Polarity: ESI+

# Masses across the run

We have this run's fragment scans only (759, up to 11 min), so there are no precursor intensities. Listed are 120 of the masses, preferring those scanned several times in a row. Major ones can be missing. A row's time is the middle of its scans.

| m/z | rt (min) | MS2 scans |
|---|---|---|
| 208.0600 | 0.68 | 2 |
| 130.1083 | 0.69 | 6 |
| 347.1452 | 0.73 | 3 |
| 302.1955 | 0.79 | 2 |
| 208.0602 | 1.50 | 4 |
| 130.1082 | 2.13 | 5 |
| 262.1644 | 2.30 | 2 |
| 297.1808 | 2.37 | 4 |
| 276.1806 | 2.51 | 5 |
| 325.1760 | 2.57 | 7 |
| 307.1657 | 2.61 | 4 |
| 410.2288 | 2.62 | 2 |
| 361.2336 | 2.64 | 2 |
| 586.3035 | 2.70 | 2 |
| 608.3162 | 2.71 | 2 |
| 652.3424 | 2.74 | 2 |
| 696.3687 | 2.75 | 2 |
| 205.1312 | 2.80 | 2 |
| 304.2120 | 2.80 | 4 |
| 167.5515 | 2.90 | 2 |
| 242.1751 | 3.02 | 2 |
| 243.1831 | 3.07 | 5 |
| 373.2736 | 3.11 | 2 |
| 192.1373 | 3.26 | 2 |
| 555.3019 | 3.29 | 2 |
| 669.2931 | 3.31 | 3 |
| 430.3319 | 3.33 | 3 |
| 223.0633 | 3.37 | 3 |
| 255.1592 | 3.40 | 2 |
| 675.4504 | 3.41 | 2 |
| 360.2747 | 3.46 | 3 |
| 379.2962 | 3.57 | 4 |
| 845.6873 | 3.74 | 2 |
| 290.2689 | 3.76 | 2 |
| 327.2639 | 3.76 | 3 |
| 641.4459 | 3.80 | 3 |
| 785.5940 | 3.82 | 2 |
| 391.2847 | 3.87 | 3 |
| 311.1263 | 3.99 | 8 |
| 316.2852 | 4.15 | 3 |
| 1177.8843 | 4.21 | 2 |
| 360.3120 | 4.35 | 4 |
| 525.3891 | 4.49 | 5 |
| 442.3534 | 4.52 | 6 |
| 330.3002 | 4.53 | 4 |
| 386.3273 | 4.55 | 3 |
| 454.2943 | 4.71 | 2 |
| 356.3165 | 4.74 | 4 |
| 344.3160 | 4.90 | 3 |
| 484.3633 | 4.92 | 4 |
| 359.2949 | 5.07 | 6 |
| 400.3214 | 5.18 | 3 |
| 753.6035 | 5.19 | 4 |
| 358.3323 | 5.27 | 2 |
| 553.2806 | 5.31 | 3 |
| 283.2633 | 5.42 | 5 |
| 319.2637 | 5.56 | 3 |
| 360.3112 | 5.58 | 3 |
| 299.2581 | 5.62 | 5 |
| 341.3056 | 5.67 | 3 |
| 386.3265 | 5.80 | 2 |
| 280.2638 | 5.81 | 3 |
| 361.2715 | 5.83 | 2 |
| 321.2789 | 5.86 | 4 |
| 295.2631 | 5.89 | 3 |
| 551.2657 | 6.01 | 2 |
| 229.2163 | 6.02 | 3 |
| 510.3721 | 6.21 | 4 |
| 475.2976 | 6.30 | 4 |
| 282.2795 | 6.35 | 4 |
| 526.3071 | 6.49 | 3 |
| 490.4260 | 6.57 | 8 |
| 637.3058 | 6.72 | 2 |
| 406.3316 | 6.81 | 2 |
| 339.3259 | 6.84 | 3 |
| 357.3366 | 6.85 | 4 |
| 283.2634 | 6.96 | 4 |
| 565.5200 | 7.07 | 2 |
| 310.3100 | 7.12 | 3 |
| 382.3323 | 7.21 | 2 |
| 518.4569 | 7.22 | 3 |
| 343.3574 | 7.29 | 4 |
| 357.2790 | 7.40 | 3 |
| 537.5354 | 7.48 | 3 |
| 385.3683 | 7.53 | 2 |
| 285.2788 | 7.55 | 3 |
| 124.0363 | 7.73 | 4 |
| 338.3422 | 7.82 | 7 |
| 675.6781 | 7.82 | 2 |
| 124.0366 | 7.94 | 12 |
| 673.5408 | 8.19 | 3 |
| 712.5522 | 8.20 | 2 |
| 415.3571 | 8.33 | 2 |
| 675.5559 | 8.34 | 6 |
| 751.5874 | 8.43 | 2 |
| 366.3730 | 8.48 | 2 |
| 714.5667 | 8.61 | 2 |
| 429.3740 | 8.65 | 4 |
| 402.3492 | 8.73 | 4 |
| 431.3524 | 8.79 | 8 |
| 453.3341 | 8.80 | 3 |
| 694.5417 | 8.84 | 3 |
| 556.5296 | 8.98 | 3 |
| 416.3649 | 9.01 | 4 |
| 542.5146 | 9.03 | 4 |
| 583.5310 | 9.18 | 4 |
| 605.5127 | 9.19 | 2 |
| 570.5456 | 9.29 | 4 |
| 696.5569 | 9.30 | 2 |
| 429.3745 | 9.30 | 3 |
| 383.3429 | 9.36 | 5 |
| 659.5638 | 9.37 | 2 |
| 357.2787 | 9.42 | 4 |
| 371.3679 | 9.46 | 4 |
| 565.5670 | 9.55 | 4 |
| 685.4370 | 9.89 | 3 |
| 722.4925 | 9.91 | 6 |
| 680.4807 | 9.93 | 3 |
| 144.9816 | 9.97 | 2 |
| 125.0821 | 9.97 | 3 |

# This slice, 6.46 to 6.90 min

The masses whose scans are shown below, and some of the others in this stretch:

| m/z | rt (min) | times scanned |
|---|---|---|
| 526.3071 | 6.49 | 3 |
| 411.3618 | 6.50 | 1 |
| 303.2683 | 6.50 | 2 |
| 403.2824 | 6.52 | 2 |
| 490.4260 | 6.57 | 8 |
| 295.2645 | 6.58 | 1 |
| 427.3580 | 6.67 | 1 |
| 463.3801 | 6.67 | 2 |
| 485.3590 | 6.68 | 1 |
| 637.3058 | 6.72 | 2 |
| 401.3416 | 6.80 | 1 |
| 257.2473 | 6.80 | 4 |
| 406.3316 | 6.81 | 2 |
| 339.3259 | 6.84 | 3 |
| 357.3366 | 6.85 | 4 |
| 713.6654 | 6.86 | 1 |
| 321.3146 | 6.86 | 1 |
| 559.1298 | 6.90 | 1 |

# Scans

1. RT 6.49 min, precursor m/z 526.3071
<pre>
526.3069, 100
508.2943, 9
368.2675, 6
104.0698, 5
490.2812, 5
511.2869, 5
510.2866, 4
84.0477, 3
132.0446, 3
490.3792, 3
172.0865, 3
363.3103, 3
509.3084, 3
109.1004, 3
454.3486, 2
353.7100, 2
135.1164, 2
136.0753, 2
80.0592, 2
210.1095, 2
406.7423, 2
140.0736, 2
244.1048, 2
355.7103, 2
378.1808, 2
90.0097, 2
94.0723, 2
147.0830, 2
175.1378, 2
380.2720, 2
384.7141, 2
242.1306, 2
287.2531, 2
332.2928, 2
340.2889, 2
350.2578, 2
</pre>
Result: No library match. No formula scored well. Neutral losses: H2O to 508.2943. By mass alone: 172.0865 C10H10N3+, 135.1164 C10H15+, 109.1004 C8H13+, 104.0698 C4H10NO2+.

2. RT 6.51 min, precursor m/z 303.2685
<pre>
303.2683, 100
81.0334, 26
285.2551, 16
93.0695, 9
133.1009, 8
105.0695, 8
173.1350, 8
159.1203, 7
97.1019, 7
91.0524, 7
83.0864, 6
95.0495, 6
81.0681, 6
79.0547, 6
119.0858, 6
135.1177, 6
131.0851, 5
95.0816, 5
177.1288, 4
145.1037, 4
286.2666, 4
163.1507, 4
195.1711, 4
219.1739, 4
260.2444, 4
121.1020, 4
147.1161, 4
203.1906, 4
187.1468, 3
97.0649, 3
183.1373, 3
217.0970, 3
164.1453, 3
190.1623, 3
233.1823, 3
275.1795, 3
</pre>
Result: The ion is C21H35O+.

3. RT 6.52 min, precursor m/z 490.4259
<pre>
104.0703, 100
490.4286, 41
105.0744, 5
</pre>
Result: Best ion formula, uncertain: C31H56NO3+. Estimated probability 0.89.
Possible structures for C31H55NO3 [M+H]+ (probability):
- CC(C)CCCC(C)C1CCC2C3CC=C4CC(OC(O)NCCCO)CCC4(C)C3CCC12C (28%)
- other (72%)
Fragment ions:
- 104.0703 C4H10NO2+
- 490.4286 C31H56NO3+ precursor

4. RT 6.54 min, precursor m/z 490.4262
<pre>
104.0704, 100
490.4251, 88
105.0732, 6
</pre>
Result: Best ion formula, uncertain: C31H56NO3+. This scan alone may not settle the call. Estimated probability 0.84.
Fragment ions:
- 104.0704 C4H10NO2+
- 490.4251 C31H56NO3+ precursor

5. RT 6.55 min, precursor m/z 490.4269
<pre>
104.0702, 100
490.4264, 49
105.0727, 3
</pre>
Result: Best ion formula, uncertain: C31H56NO3+. This scan alone may not settle the call. Estimated probability 0.84.
Fragment ions:
- 104.0702 C4H10NO2+
- 490.4264 C31H56NO3+ precursor

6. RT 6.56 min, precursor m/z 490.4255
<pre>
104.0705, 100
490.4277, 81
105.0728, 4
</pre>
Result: Best ion formula, uncertain: C31H56NO3+. This scan alone may not settle the call. Estimated probability 0.84.
Fragment ions:
- 104.0705 C4H10NO2+
- 490.4277 C31H56NO3+ precursor

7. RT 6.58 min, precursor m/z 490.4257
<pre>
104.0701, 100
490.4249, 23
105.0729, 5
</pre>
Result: Best ion formula, uncertain: C31H56NO3+. Estimated probability 0.86.
Possible structures for C31H55NO3 [M+H]+ (probability):
- CC(C)CCCC(C)C1CCC2C3CC=C4CC(OC(O)NCCCO)CCC4(C)C3CCC12C (12%)
- other (88%)
Fragment ions:
- 104.0701 C4H10NO2+
- 490.4249 C31H56NO3+ precursor

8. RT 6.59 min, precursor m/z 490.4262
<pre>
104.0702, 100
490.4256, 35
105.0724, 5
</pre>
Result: Best ion formula, uncertain: C31H56NO3+. This scan alone may not settle the call. Estimated probability 0.86.
Fragment ions:
- 104.0702 C4H10NO2+
- 490.4256 C31H56NO3+ precursor

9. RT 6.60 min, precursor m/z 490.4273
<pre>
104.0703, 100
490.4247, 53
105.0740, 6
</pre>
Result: Best ion formula, uncertain: C31H56NO3+. This scan alone may not settle the call. Estimated probability 0.86.
Fragment ions:
- 104.0703 C4H10NO2+
- 490.4247 C31H56NO3+ precursor

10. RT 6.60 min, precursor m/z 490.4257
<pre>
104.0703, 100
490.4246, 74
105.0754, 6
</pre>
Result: Best ion formula, uncertain: C31H56NO3+. Estimated probability 0.87. Likely class: Steroids and steroid derivatives.
Fragment ions:
- 104.0703 C4H10NO2+
- 490.4246 C31H56NO3+ precursor

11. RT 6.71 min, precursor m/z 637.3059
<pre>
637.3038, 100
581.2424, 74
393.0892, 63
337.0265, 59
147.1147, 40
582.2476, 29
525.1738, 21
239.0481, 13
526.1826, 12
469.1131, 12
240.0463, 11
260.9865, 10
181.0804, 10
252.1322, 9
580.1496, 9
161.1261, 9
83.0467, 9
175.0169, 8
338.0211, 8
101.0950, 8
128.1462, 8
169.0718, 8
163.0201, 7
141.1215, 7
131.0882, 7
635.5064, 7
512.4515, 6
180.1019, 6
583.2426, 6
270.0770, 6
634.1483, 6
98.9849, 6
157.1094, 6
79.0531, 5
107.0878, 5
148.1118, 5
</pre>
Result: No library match. No formula scored well. Neutral losses: C4H8 to 581.2424. By mass alone: 148.1118 C10H14N+.

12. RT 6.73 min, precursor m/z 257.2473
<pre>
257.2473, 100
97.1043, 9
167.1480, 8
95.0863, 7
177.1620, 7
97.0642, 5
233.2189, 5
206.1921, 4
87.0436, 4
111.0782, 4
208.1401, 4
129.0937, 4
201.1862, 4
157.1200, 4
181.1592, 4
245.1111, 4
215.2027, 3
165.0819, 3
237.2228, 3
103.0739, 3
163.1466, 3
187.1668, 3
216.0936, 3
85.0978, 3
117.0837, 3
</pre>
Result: Best ion formula, uncertain: C16H33O2+.

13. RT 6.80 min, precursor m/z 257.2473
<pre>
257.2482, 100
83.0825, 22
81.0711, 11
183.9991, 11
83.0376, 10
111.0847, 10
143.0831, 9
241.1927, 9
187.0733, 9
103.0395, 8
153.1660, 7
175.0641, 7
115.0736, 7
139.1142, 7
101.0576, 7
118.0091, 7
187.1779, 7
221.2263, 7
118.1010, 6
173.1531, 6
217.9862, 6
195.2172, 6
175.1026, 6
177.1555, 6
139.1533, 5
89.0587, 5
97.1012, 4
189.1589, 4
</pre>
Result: Best ion formula, uncertain: C16H33O2+.

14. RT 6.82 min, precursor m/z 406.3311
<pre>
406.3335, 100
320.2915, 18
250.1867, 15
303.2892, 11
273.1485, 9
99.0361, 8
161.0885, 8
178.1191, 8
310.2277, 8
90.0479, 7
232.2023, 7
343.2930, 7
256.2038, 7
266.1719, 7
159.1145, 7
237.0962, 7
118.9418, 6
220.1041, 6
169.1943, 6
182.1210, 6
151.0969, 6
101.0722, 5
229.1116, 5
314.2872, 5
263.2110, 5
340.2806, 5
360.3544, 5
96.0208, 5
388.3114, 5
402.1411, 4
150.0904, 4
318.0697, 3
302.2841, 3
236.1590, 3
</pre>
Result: Best ion formula, uncertain: C25H44NO3+.

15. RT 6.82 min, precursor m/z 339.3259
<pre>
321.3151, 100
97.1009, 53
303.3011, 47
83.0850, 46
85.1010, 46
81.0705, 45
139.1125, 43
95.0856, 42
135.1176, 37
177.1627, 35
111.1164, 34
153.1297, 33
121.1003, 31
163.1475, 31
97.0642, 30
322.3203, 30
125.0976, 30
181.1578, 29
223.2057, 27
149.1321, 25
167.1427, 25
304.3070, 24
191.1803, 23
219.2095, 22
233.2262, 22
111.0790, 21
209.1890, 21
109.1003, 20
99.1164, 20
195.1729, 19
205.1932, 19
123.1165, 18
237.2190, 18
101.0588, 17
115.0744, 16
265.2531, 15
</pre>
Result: The ion is C22H43O2+. Estimated probability 1.00.
Fragment ions:
- 81.0705 C6H9+
- 83.0850 C6H11+
- 85.1010 C6H13+
- 95.0856 C7H11+
- 97.0642 C6H9O+
- 97.1009 C7H13+
- 99.1164 C7H15+
- 101.0588 C5H9O2+
- 109.1003 C8H13+
- 111.1164 C8H15+
- 115.0744 C6H11O2+
- 121.1003 C9H13+
- 123.1165 C9H15+
- 135.1176 C10H15+
- 139.1125 C9H15O+
- 149.1321 C11H17+
- 163.1475 C12H19+
- 167.1427 C11H19O+
- 177.1627 C13H21+
- 181.1578 C12H21O+
- 209.1890 C14H25O+
- 223.2057 C15H27O+
- 265.2531 C18H33O+
- 321.3151 C22H41O+

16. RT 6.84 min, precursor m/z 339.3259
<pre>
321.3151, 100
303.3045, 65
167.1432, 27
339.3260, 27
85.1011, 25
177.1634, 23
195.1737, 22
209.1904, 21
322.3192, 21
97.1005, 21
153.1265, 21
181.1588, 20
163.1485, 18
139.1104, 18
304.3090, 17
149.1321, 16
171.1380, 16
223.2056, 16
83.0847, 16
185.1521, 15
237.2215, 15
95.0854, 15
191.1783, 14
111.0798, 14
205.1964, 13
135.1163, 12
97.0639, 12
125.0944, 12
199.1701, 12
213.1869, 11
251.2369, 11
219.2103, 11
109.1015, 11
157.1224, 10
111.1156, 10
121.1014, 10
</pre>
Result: The ion is C22H43O2+. Estimated probability 1.00. Likely class: Fatty Acyls.
Fragment ions:
- 83.0847 C6H11+
- 85.1011 C6H13+
- 95.0854 C7H11+
- 97.0639 C6H9O+
- 97.1005 C7H13+
- 109.1015 C8H13+
- 111.0798 C7H11O+
- 121.1014 C9H13+
- 135.1163 C10H15+
- 149.1321 C11H17+
- 153.1265 C10H17O+
- 157.1224 C9H17O2+
- 163.1485 C12H19+
- 167.1432 C11H19O+
- 171.1380 C10H19O2+
- 177.1634 C13H21+
- 181.1588 C12H21O+
- 195.1737 C13H23O+
- 209.1904 C14H25O+
- 223.2056 C15H27O+
- 237.2215 C16H29O+
- 251.2369 C17H31O+
- 303.3045 C22H39+
- 321.3151 C22H41O+
- 339.3260 C22H43O2+ precursor

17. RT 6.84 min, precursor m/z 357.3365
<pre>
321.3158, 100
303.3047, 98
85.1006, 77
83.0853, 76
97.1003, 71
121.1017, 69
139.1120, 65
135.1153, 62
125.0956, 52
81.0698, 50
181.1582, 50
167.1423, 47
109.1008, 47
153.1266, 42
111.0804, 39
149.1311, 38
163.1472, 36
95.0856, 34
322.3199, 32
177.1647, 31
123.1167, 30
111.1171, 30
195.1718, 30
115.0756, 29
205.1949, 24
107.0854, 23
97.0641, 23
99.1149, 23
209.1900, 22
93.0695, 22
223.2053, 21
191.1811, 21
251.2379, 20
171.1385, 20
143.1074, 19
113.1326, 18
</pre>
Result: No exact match. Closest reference: 16-hydroxypalmitic acid, O=C(O)CCCCCCCCCCCCCCCO ([M+H]+ 273.2424), shifted by +84.0939 (+C6H12). Formula C22H44O3, [M+H]+. Treat the relationship as a lead only.
Fragment ions:
- 81.0698 C6H9+
- 83.0853 C6H11+
- 85.1006 C6H13+
- 93.0695 C7H9+
- 95.0856 C7H11+
- 97.0641 C6H9O+
- 97.1003 C7H13+
- 107.0854 C8H11+
- 109.1008 C8H13+
- 111.0804 C7H11O+
- 111.1171 C8H15+
- 115.0756 C6H11O2+
- 121.1017 C9H13+
- 123.1167 C9H15+
- 125.0956 C8H13O+
- 139.1120 C9H15O+
- 143.1074 C8H15O2+
- 153.1266 C10H17O+
- 163.1472 C12H19+
- 167.1423 C11H19O+
- 171.1385 C10H19O2+
- 181.1582 C12H21O+
- 303.3047 C22H39+
- 321.3158 C22H41O+

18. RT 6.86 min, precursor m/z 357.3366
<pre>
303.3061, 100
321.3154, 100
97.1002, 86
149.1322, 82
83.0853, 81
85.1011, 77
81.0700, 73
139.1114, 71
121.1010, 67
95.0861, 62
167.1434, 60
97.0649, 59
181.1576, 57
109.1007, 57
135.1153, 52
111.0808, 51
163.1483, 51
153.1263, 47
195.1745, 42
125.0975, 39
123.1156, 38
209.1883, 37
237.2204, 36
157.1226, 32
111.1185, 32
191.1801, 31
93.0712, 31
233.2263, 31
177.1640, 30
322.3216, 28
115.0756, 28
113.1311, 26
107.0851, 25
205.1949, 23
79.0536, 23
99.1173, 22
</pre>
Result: Likely formula C22H44O3 ([M+H]+, ion C22H45O3+). Estimated probability 0.98. Likely class: Fatty Acyls.
Possible structures for C22H44O3 [M+H]+ (probability):
- 22-hydroxydocosanoate, O=C(O)CCCCCCCCCCCCCCCCCCCCCO (31%)
- 9-hydroxydocosanoic acid, CCCCCCCCCCCCCC(O)CCCCCCCC(=O)O (3%)
- other (66%)
Fragment ions:
- 79.0536 C6H7+
- 81.0700 C6H9+
- 83.0853 C6H11+
- 85.1011 C6H13+
- 95.0861 C7H11+
- 97.0649 C6H9O+
- 97.1002 C7H13+
- 99.1173 C7H15+
- 107.0851 C8H11+
- 109.1007 C8H13+
- 111.0808 C7H11O+
- 115.0756 C6H11O2+
- 121.1010 C9H13+
- 123.1156 C9H15+
- 139.1114 C9H15O+
- 149.1322 C11H17+
- 153.1263 C10H17O+
- 157.1226 C9H17O2+
- 163.1483 C12H19+
- 167.1434 C11H19O+
- 177.1640 C13H21+
- 181.1576 C12H21O+
- 191.1801 C14H23+
- 195.1745 C13H23O+
- 321.3154 C22H41O+

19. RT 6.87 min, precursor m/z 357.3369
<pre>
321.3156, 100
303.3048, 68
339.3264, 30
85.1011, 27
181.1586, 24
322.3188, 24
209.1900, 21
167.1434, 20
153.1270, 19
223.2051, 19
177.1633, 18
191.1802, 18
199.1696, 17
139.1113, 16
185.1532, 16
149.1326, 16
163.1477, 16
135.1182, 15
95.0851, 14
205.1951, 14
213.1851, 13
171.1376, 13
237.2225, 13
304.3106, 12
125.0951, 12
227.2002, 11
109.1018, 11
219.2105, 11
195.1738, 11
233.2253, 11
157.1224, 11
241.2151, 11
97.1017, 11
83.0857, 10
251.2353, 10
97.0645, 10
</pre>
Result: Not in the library, but it fragments like FA 22:1 offset by +18.0106 = +H2O. That gives C22H45O3+. Treat the relationship as a lead only.
Fragment ions:
- 83.0857 C6H11+
- 85.1011 C6H13+
- 95.0851 C7H11+
- 97.0645 C6H9O+
- 97.1017 C7H13+
- 109.1018 C8H13+
- 125.0951 C8H13O+
- 139.1113 C9H15O+
- 149.1326 C11H17+
- 153.1270 C10H17O+
- 157.1224 C9H17O2+
- 163.1477 C12H19+
- 167.1434 C11H19O+
- 171.1376 C10H19O2+
- 177.1633 C13H21+
- 181.1586 C12H21O+
- 185.1532 C11H21O2+
- 191.1802 C14H23+
- 195.1738 C13H23O+
- 199.1696 C12H23O2+
- 213.1851 C13H25O2+
- 227.2002 C14H27O2+
- 241.2151 C15H29O2+
- 303.3048 C22H39+
- 321.3156 C22H41O+
- 339.3264 C22H43O2+

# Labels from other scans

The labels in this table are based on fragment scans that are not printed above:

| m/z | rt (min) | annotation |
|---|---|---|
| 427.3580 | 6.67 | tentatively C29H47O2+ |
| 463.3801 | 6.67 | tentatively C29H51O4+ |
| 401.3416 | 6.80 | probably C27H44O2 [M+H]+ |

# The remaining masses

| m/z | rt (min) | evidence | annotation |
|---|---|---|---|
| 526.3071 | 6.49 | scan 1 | unknown |
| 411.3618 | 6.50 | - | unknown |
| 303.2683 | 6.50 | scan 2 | probably C21H35O+ |
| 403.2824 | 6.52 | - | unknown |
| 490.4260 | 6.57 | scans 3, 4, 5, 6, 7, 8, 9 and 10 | tentatively C31H56NO3+ |
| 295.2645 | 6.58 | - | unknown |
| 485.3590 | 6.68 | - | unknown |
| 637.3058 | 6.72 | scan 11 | unknown |
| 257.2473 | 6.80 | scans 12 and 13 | tentatively C16H33O2+ |
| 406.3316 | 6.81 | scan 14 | tentatively C25H44NO3+ |
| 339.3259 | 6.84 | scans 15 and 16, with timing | probably [M+H-H2O]+ of the molecule that gives 357.3366 (C22H44O3) |
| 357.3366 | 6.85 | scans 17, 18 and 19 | probably C22H44O3 [M+H]+ |
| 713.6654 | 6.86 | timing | probably [2M+H]+ of the molecule that gives 357.3366 (C22H44O3) |
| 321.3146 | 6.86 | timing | probably [M+H-2H2O]+ of the molecule that gives 357.3366 (C22H44O3) |
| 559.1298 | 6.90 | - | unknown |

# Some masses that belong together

- At 6.85 min, 4 masses probably come from one molecule, C22H44O3: 357.3366 [M+H]+, 339.3259 [M+H-H2O]+, 321.3146 [M+H-2H2O]+ and 713.6654 [2M+H]+.